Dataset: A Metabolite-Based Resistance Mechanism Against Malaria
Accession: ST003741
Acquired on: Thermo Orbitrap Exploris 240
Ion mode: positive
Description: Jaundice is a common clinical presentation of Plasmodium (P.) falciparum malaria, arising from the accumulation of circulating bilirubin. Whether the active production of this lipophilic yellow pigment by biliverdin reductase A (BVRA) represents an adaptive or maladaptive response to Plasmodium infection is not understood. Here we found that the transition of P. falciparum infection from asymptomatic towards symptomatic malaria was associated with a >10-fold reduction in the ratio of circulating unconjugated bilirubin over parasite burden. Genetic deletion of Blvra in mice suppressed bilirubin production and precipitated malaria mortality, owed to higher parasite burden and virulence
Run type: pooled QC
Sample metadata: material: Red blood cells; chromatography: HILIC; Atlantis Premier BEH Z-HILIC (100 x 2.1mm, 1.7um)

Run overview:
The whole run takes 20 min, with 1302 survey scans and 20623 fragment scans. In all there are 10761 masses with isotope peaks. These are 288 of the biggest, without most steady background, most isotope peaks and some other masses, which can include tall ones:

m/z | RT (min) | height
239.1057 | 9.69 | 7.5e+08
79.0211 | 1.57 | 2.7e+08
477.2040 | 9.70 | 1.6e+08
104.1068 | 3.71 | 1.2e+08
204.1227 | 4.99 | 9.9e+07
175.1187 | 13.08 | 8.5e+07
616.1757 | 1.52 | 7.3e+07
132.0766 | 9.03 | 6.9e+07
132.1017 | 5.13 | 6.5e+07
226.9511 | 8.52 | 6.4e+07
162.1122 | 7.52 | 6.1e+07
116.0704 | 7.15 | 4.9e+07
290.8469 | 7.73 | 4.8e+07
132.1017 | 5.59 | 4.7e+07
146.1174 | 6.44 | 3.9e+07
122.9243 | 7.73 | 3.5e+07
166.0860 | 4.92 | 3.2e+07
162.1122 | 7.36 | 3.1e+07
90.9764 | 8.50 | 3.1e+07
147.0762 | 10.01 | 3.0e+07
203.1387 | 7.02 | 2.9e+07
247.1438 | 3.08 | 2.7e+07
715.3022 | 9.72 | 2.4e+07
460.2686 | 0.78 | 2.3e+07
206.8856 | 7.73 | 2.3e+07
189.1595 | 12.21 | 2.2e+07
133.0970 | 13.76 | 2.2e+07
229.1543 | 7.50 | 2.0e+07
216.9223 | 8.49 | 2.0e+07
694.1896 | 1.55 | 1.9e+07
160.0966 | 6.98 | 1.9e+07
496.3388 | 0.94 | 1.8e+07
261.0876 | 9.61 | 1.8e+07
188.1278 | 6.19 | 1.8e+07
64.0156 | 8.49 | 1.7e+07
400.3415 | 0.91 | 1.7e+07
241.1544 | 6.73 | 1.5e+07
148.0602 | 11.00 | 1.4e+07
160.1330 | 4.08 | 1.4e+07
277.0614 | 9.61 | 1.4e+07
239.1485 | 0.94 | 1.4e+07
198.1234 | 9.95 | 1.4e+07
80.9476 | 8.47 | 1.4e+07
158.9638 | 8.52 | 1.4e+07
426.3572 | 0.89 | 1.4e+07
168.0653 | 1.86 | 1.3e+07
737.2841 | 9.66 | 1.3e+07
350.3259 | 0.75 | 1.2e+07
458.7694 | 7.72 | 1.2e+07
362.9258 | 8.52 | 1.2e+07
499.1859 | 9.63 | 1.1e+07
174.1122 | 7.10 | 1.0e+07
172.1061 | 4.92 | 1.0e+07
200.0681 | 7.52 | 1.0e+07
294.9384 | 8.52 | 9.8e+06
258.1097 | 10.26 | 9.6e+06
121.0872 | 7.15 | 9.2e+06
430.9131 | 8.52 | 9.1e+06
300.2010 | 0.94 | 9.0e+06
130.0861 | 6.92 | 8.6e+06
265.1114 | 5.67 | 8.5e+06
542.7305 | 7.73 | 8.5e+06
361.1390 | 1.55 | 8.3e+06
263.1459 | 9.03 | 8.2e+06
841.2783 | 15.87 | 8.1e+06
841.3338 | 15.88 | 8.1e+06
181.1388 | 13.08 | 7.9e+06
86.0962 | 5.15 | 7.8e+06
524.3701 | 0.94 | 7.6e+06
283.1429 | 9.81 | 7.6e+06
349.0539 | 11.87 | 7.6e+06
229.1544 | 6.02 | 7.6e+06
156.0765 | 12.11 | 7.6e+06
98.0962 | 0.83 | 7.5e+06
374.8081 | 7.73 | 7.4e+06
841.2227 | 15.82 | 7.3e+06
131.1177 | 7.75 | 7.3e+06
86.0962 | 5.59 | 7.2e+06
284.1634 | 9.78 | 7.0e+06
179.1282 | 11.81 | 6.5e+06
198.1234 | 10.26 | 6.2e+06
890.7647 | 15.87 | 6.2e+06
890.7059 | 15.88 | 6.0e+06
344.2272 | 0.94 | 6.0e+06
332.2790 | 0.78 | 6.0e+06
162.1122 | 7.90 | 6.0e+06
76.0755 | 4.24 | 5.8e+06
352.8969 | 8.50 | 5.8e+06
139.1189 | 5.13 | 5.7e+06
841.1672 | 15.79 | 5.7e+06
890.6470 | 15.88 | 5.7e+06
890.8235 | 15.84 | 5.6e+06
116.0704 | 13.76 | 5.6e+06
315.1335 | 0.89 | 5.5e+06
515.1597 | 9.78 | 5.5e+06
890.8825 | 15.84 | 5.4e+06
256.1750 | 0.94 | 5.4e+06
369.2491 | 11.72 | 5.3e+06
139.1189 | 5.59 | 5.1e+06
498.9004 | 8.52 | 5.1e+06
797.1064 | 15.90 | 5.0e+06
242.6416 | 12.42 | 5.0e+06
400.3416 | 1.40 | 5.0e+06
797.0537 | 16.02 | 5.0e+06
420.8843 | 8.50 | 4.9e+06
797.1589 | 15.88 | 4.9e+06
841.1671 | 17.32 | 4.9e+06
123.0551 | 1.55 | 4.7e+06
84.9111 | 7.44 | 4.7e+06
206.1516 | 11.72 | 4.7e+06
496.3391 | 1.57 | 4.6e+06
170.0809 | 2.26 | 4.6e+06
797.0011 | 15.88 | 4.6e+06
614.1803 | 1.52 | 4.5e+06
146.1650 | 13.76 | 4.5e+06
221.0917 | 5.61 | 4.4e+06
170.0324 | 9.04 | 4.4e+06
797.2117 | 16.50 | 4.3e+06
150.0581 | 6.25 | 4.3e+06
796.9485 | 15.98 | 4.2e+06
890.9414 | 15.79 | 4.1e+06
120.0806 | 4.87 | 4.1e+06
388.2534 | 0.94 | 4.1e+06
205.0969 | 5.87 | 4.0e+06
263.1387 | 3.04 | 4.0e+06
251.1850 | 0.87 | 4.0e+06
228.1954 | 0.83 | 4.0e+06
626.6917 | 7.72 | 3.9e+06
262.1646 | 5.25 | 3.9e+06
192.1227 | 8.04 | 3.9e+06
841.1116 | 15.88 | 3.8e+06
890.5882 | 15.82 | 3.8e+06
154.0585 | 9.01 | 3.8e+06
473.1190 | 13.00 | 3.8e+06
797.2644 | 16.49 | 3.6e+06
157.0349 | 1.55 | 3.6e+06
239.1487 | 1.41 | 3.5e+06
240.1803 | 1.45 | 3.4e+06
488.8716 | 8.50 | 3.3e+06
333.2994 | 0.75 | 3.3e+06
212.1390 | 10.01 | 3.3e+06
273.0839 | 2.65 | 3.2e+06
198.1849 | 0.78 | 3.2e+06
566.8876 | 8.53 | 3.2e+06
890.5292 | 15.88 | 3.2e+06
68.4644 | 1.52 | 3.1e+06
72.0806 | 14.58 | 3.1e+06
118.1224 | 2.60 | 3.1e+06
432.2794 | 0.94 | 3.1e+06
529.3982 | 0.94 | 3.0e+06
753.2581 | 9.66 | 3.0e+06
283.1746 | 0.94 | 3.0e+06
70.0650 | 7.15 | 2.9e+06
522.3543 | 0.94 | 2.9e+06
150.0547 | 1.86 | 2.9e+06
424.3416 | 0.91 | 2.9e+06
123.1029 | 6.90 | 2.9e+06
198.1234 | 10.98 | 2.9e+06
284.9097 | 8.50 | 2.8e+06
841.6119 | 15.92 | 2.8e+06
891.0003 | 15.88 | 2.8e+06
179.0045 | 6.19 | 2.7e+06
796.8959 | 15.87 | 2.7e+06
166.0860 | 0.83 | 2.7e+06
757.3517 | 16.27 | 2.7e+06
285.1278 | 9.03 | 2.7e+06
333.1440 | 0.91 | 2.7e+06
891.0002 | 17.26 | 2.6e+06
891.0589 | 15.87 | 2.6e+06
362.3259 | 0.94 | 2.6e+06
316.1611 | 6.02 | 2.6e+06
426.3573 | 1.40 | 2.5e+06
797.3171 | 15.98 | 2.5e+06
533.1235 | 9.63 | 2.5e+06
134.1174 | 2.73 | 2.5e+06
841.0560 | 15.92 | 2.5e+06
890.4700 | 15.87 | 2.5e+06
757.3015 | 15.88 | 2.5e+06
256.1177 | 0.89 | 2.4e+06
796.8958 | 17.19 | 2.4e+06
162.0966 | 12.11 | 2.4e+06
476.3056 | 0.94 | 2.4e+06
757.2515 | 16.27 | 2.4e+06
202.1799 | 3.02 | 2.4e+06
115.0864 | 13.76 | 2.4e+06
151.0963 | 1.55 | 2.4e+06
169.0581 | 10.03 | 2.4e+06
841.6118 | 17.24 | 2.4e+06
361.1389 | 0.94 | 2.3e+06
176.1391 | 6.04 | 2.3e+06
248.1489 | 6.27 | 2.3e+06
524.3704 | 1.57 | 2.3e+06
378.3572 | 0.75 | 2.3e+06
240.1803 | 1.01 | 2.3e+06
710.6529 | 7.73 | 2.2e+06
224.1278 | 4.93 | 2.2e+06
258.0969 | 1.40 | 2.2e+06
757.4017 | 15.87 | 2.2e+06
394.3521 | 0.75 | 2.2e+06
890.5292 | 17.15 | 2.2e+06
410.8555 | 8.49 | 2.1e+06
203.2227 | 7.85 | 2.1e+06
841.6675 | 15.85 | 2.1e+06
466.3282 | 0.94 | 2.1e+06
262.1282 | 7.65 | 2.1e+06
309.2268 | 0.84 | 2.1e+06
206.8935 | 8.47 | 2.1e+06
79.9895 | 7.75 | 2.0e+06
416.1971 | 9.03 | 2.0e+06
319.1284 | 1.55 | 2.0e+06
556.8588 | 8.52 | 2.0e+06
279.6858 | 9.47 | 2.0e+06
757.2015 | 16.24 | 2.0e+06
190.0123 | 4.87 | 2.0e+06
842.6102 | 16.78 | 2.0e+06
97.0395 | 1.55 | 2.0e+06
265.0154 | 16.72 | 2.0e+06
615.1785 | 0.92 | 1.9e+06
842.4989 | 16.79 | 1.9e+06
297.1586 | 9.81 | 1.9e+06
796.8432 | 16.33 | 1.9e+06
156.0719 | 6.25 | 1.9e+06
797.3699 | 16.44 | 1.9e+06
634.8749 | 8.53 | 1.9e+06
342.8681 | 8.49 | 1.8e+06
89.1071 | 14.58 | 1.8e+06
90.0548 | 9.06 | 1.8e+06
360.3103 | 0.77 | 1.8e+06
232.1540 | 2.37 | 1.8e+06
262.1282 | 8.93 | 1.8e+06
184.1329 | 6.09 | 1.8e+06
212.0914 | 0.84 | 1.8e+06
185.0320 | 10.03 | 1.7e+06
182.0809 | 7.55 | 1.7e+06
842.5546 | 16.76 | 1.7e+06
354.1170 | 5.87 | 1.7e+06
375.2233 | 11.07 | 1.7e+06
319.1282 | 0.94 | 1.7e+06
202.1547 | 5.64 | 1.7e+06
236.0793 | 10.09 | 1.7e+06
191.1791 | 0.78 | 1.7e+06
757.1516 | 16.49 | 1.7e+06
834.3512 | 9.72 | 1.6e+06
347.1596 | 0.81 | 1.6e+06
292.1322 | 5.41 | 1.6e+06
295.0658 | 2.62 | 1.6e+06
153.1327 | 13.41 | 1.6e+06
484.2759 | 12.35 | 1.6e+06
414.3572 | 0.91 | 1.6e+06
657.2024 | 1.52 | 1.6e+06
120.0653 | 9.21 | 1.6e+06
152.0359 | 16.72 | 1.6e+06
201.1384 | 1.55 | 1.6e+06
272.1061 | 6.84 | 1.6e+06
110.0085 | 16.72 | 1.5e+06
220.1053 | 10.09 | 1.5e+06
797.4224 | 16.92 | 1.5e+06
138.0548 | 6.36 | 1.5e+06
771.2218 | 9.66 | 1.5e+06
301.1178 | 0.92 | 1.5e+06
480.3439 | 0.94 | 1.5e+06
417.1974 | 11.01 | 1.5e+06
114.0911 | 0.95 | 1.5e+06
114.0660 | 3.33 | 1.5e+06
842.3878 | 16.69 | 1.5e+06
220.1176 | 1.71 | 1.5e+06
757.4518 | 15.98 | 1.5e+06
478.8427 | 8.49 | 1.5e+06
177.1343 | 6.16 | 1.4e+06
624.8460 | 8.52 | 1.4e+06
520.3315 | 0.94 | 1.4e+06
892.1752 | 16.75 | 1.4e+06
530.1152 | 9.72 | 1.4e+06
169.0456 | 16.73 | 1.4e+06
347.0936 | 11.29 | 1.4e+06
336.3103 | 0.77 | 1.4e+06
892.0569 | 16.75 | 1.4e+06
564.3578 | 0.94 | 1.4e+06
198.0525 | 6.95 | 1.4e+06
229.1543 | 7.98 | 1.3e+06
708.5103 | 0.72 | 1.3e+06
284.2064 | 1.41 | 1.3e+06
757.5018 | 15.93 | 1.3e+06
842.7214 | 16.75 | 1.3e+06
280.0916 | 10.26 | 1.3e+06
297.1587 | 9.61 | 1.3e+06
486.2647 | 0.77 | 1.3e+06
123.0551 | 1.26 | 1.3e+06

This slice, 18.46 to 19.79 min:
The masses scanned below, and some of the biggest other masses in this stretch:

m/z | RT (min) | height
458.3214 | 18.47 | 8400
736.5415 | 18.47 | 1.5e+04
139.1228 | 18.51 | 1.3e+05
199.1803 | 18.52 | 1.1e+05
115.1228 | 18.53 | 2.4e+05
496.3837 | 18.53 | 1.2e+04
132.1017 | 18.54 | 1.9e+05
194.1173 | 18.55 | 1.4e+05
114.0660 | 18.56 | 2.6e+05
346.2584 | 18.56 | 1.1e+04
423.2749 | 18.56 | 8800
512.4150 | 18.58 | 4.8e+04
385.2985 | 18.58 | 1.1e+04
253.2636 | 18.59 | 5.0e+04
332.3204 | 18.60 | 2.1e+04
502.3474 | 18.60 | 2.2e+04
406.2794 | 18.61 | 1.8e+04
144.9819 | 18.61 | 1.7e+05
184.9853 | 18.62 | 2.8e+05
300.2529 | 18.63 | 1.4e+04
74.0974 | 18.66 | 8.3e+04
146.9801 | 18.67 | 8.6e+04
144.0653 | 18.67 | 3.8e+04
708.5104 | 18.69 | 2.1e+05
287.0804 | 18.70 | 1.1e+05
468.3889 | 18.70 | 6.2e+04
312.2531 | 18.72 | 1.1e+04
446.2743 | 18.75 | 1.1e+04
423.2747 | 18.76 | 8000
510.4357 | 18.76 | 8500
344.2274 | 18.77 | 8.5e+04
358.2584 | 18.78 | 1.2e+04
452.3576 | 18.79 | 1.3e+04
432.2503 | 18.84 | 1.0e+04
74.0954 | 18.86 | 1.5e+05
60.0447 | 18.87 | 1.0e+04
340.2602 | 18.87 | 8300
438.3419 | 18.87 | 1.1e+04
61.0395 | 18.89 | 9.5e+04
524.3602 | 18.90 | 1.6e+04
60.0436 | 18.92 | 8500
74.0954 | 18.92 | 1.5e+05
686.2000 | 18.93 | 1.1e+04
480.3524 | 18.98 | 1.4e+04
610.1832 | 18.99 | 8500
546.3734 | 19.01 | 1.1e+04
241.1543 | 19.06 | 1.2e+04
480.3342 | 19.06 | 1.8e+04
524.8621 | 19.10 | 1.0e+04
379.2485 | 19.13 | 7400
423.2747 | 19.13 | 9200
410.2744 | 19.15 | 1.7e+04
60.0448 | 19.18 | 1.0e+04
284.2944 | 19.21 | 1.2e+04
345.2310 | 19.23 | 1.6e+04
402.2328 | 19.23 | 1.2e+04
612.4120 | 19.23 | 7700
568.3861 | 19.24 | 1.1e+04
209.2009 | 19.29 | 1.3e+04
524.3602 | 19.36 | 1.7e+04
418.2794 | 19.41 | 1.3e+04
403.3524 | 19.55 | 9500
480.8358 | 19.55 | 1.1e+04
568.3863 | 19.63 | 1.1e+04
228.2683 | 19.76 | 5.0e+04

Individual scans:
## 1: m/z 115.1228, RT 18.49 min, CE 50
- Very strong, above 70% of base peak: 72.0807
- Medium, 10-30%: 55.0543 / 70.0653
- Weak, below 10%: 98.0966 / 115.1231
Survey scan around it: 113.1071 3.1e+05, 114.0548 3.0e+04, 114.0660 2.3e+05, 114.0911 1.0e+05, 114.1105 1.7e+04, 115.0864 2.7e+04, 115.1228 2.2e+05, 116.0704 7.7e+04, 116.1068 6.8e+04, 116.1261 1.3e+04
C6H15N2+; most likely C6H14N2 as [M+H]+. No structure assigned. (p = 0.74).
Annotated peaks:
- 55.0543 C4H7+ (loss of C2H8N2)
- 70.0653 C4H8N+ (loss of C2H7N)
- 72.0807 C4H10N+ (loss of C2H5N)
- 98.0966 C6H12N+ (loss of NH3)
- 115.1231 C6H15N2+ precursor
Structure candidates for C6H14N2 [M+H]+, most likely first:
- 2,4,5-trimethylimidazolidine, CC1NC(C)C(C)N1 0.05
- 2-methyl-1,3-diazepane, CC1NCCCCN1 0.04
- N'-ethenylbutane-1,4-diamine, C=CNCCCCN 0.04
- 2-(aziridin-1-yl)-2-methylpropan-1-amine, CC(C)(CN)N1CC1 0.03
- something else 0.84

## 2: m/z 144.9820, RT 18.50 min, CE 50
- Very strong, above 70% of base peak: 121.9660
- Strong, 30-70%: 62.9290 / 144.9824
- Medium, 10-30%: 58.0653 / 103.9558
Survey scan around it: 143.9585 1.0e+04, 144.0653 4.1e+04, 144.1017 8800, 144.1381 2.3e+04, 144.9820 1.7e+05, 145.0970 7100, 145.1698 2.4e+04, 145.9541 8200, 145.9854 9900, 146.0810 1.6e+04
Reads as inorganic or metal-containing ion. (p = 0.65)

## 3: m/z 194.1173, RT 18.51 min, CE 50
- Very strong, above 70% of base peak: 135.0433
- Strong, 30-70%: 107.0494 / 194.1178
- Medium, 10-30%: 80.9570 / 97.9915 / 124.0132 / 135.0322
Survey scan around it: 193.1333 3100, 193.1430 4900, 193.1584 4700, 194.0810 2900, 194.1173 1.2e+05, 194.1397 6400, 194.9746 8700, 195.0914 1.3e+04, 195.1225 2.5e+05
Losses from the precursor: C3H9N to 135.0433. By mass alone: 107.0494 C7H7O+.

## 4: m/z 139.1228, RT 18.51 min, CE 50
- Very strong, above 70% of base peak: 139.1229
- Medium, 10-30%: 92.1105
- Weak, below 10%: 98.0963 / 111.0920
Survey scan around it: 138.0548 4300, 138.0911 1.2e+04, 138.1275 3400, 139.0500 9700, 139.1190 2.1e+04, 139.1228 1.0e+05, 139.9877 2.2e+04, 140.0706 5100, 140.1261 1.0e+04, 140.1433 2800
The ion is C8H15N2+. (p = 0.99).
Annotated peaks:
- 98.0963 C6H12N+ (loss of C2H3N)
- 111.0920 C6H11N2+ (loss of C2H4)
- 139.1229 C8H15N2+ precursor

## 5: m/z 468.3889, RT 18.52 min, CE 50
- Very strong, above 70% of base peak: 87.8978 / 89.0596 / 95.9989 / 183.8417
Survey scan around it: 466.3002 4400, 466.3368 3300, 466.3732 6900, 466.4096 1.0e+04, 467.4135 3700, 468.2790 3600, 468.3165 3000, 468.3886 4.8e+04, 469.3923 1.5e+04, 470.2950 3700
Ion formula probably C24H54NO7+. A better scan would help confirm this. Some main peaks are unassigned, so the spectrum may be mixed.

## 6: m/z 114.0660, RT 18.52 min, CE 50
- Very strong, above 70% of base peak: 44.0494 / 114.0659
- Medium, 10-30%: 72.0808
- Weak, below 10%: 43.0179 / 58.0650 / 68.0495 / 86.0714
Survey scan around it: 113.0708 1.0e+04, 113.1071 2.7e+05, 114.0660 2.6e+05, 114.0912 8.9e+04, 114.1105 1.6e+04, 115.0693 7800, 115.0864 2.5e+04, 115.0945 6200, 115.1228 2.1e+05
Likely Creatinine, CN1CC(=O)NC1=N (C4H7N3O, [M+H]+). (p = 0.87). Class: Carboxylic acids and derivatives.
Annotated peaks:
- 43.0179 C2H3O+ (loss of C2H5N3)
- 44.0494 C2H6N+ (loss of C2H2N2O)
- 58.0650 C3H8N+ (loss of CN2O)
- 86.0714 C3H8N3+ (loss of CO)
- 114.0659 C4H8N3O+ precursor
Structure candidates for C4H7N3O [M+H]+, most likely first:
- Creatinine, CN1CC(=O)NC1=N 0.87
- something else 0.13

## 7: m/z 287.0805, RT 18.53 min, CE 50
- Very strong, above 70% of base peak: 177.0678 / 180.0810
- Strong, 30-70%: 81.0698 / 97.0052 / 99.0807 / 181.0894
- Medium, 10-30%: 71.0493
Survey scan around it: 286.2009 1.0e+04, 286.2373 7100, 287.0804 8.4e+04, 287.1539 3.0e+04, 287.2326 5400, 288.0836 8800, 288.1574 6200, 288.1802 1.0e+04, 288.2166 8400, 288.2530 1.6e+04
Ion formula probably C9H21O6P2+. (p = 0.70).
Annotated peaks:
- 71.0493 C4H7O+
- 81.0698 C6H9+
- 97.0052 CH6O3P+ (loss of C8H15O3P)
- 99.0807 C6H11O+ (loss of C3H10O5P2)
- 177.0678 C7H14O3P+ (loss of C2H7O3P)
Structure candidates for C9H20O6P2 [M+H]+, most likely first:
- CCC1(COP(C)(=O)OC)COP(C)(=O)OC1 0.27
- something else 0.73

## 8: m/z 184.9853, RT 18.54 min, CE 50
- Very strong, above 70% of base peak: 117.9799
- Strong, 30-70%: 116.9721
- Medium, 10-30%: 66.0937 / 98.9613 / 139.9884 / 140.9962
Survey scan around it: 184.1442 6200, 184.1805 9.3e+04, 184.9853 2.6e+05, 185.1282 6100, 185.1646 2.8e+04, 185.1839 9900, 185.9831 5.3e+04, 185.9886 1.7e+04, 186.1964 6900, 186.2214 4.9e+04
Reads as inorganic or metal-containing ion. (p = 0.80)

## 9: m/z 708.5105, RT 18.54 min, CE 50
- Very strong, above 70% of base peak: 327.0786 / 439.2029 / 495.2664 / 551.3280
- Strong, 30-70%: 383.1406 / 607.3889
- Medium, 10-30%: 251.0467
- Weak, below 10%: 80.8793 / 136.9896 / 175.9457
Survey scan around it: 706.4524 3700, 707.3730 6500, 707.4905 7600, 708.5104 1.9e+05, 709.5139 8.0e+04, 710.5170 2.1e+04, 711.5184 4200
Formula candidates: C44H71NO4P+, score 0.40.

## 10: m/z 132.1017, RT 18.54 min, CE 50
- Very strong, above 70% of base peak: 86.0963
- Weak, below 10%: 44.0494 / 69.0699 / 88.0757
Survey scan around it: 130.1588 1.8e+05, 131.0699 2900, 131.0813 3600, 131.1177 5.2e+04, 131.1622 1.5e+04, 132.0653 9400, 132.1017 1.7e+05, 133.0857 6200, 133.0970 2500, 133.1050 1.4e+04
Likely Leucine, CC(C)CC(N)C(=O)O or a close isomer (C6H13NO2, [M+H]+). (p = 0.82). Class: Carboxylic acids and derivatives.
Annotated peaks:
- 44.0494 C2H6N+ (loss of C4H8O2)
- 69.0699 C5H9+ (loss of CH5NO2)
- 86.0963 C5H12N+ (loss of CH2O2)
- 88.0757 C4H10NO+ (loss of C2H4O)

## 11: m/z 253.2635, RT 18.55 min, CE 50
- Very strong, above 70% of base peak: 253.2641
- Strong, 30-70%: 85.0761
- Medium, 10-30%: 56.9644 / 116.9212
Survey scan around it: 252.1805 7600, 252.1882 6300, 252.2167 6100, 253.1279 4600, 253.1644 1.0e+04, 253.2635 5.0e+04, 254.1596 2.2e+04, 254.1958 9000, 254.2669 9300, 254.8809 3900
Ion formula probably C16H33N2+.

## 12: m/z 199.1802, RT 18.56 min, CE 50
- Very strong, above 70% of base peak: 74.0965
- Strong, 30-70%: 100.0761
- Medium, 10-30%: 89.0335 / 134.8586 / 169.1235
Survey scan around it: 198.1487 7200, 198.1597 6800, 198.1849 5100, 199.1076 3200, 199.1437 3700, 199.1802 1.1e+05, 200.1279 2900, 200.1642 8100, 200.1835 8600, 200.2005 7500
C11H23N2O+; most likely C11H22N2O as [M+H]+. No structure assigned. (p = 0.79). Class: Organic carbonic acids and derivatives.
Annotated peaks:
- 74.0965 C4H12N+ (loss of C7H11NO)
- 100.0761 C5H10NO+ (loss of C6H13N)
Structure candidates for C11H22N2O [M+H]+, most likely first:
- 3-cyclohexyl-1,1-diethylurea, CCN(CC)C(=O)NC1CCCCC1 0.28
- something else 0.72

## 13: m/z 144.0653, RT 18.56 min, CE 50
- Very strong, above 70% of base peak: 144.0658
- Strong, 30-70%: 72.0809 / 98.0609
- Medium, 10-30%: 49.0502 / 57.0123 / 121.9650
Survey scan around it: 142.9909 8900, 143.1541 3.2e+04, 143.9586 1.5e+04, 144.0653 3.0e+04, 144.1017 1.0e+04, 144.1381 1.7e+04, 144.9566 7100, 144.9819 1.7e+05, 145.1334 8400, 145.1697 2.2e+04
C6H10NO3+; most likely C6H9NO3 as [M+H]+. No structure assigned. (p = 0.83) Class: Carboxylic acids and derivatives. The spectrum may be mixed.
Annotated peaks:
- 72.0809 C4H10N+ (loss of C2O3)
- 98.0609 C5H8NO+ (loss of CH2O2)
- 144.0658 C6H10NO3+ precursor
Structure candidates for C6H9NO3 [M+H]+, most likely first:
- Trimethadione, CN1C(=O)OC(C)(C)C1=O 0.41
- 3,5-dimethyl-2-oxo-1,3-oxazolidine-4-carbaldehyde, CC1OC(=O)N(C)C1C=O 0.03
- something else 0.56

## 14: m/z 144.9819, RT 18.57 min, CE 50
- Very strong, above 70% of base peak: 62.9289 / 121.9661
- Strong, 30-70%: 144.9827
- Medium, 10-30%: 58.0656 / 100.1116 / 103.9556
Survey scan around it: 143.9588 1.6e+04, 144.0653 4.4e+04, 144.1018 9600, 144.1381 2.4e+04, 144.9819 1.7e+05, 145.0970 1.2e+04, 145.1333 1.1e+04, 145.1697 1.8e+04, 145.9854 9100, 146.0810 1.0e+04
Reads as inorganic or metal-containing ion. (p = 0.65)

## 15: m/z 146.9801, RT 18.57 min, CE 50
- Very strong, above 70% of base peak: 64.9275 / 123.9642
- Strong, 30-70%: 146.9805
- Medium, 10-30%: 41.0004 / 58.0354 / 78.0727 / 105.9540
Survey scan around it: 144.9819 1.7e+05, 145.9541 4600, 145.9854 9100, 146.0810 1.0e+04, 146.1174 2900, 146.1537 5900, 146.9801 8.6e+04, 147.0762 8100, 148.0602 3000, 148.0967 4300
Reads as inorganic or metal-containing ion. (p = 0.80)

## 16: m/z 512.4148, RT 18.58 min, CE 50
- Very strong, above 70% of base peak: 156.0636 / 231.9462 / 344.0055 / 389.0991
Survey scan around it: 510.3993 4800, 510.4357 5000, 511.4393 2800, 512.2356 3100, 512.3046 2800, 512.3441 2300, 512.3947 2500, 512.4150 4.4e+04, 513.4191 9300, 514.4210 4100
Ion formula probably C26H58NO8+. A better scan would help confirm this. Some main peaks are unassigned, so the spectrum may be mixed.

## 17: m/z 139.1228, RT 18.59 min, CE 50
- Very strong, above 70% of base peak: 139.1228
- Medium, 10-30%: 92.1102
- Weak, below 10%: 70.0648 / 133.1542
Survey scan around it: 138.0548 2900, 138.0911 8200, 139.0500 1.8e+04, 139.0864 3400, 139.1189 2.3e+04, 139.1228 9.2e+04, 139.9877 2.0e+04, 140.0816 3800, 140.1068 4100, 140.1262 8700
Ion formula probably C8H15N2+.

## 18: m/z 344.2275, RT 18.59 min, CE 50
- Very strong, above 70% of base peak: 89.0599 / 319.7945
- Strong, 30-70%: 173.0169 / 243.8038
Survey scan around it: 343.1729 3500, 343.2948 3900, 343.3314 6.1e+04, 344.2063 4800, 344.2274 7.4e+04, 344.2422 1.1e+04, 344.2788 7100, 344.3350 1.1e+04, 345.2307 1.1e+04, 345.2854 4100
[M+NH4]+ of C14H30O8; best candidate, uncertain: heptaethylene glycol, OCCOCCOCCOCCOCCOCCOCCO.

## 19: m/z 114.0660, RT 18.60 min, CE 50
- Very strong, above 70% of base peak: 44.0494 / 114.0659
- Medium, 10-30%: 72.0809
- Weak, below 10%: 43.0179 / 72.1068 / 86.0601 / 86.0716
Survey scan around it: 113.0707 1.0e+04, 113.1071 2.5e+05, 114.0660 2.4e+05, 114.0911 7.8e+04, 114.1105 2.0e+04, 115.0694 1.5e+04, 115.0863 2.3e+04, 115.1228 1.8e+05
Likely Creatinine, CN1CC(=O)NC1=N (C4H7N3O, [M+H]+). (p = 0.87). Class: Carboxylic acids and derivatives.
Annotated peaks:
- 43.0179 C2H3O+ (loss of C2H5N3)
- 44.0494 C2H6N+ (loss of C2H2N2O)
- 86.0716 C3H8N3+ (loss of CO)
- 114.0659 C4H8N3O+ precursor
Structure candidates for C4H7N3O [M+H]+, most likely first:
- Creatinine, CN1CC(=O)NC1=N 0.87
- something else 0.13

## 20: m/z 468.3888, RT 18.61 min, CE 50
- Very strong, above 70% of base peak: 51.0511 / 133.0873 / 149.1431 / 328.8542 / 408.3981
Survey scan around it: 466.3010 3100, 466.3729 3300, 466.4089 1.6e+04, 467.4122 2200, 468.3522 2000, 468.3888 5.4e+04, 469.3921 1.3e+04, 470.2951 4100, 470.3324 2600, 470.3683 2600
Ion formula probably C24H54NO7+. A better scan would help confirm this. Some main peaks are unassigned, so the spectrum may be mixed.

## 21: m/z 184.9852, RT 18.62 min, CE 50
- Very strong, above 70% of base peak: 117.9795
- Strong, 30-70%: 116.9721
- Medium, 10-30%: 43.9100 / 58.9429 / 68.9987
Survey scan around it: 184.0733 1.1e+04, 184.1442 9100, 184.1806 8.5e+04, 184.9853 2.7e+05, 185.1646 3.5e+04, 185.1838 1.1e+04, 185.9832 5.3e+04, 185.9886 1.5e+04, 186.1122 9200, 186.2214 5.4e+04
Reads as inorganic or metal-containing ion. (p = 0.65)

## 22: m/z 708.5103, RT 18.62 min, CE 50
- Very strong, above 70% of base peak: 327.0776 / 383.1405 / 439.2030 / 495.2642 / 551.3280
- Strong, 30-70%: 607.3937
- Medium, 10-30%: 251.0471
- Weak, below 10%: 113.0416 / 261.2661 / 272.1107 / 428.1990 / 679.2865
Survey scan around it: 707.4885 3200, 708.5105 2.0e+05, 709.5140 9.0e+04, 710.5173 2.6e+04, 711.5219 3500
Formula candidates: C44H71NO4P+, score 0.44.

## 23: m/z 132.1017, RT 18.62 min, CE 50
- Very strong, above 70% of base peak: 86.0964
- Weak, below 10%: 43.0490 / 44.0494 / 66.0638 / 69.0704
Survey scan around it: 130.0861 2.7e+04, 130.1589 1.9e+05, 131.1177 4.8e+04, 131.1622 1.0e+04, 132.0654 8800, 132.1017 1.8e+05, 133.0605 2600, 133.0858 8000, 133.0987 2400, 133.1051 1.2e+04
C6H14NO2+; most likely C6H13NO2 as [M+H]+. No structure assigned. (p = 0.84). Class: Carboxylic acids and derivatives.
Annotated peaks:
- 44.0494 C2H6N+ (loss of C4H8O2)
- 69.0704 C5H9+ (loss of CH5NO2)
- 86.0964 C5H12N+ (loss of CH2O2)
Structure candidates for C6H13NO2 [M+H]+, most likely first:
- Leucine, CC(C)CC(N)C(=O)O 0.34
- something else 0.66

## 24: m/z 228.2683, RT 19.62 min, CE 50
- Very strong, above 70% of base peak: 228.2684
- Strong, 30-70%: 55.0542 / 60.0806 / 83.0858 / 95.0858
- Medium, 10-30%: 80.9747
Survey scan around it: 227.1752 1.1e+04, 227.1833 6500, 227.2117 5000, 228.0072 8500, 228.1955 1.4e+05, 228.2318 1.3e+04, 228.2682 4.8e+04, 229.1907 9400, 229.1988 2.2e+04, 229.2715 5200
The ion is C15H34N+. (p = 0.99).
Annotated peaks:
- 55.0542 C4H7+
- 60.0806 C3H10N+ (loss of C12H24)
- 83.0858 C6H11+
- 228.2684 C15H34N+ precursor

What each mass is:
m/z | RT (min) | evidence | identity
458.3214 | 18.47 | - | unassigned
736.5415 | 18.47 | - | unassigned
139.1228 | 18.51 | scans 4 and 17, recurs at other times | C8H15N2+ (perhaps background, or a peak's tail)
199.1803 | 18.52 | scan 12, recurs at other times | probably C11H22N2O [M+H]+ (perhaps background, or a peak's tail)
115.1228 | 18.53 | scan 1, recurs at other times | probably C6H14N2 [M+H]+ (perhaps background, or a peak's tail)
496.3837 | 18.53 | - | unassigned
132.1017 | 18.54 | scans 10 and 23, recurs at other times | likely Leucine or an isomer, C6H13NO2 [M+H]+ (perhaps background, or a peak's tail)
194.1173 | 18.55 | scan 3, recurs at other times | unassigned (perhaps background, or a peak's tail)
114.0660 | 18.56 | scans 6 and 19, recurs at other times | likely Creatinine, C4H7N3O [M+H]+ (perhaps background, or a peak's tail)
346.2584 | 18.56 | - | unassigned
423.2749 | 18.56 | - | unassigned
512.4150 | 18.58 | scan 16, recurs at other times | tentatively C26H58NO8+ (the spectrum may be mixed) (perhaps background, or a peak's tail)
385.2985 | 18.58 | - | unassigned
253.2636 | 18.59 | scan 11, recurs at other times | tentatively C16H33N2+ (perhaps background, or a peak's tail)
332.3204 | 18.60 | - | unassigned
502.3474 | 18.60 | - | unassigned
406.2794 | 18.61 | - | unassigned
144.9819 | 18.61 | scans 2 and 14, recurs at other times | probably an inorganic or metal-containing ion (perhaps background, or a peak's tail)
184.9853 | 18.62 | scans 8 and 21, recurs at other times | probably an inorganic or metal-containing ion (perhaps background, or a peak's tail)
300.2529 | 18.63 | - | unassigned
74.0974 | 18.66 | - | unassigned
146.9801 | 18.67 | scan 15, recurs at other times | probably an inorganic or metal-containing ion (perhaps background, or a peak's tail)
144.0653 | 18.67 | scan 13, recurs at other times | probably C6H9NO3 [M+H]+ (the spectrum may be mixed) (perhaps background, or a peak's tail)
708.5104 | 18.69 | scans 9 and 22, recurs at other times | unassigned (perhaps background, or a peak's tail)
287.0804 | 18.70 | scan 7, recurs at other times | tentatively C9H21O6P2+ (perhaps background, or a peak's tail)
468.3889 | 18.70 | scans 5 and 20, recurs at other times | tentatively C24H54NO7+ (the spectrum may be mixed) (perhaps background, or a peak's tail)
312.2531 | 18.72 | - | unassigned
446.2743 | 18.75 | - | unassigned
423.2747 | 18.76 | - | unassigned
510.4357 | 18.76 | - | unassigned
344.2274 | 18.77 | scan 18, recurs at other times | tentatively heptaethylene glycol, C14H30O8 [M+NH4]+, usually a lab contaminant (perhaps background, or a peak's tail)
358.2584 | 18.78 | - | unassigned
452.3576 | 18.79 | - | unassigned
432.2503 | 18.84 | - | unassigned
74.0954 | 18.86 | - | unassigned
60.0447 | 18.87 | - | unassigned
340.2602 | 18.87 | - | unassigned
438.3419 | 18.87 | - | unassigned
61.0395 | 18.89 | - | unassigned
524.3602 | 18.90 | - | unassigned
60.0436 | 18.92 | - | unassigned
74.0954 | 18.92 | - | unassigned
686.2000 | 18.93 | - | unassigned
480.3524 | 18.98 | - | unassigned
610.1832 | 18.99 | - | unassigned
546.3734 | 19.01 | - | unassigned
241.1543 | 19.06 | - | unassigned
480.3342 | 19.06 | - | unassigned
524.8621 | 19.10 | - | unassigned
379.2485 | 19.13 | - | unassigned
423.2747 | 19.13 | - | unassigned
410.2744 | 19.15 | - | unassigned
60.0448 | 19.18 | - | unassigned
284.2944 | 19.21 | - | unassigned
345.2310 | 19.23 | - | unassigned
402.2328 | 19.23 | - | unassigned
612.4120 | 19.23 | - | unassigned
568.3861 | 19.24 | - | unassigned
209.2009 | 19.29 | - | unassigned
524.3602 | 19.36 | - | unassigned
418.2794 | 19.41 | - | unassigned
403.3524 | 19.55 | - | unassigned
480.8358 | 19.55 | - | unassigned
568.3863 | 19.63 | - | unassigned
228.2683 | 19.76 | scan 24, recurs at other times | C15H34N+ (perhaps background, or a peak's tail)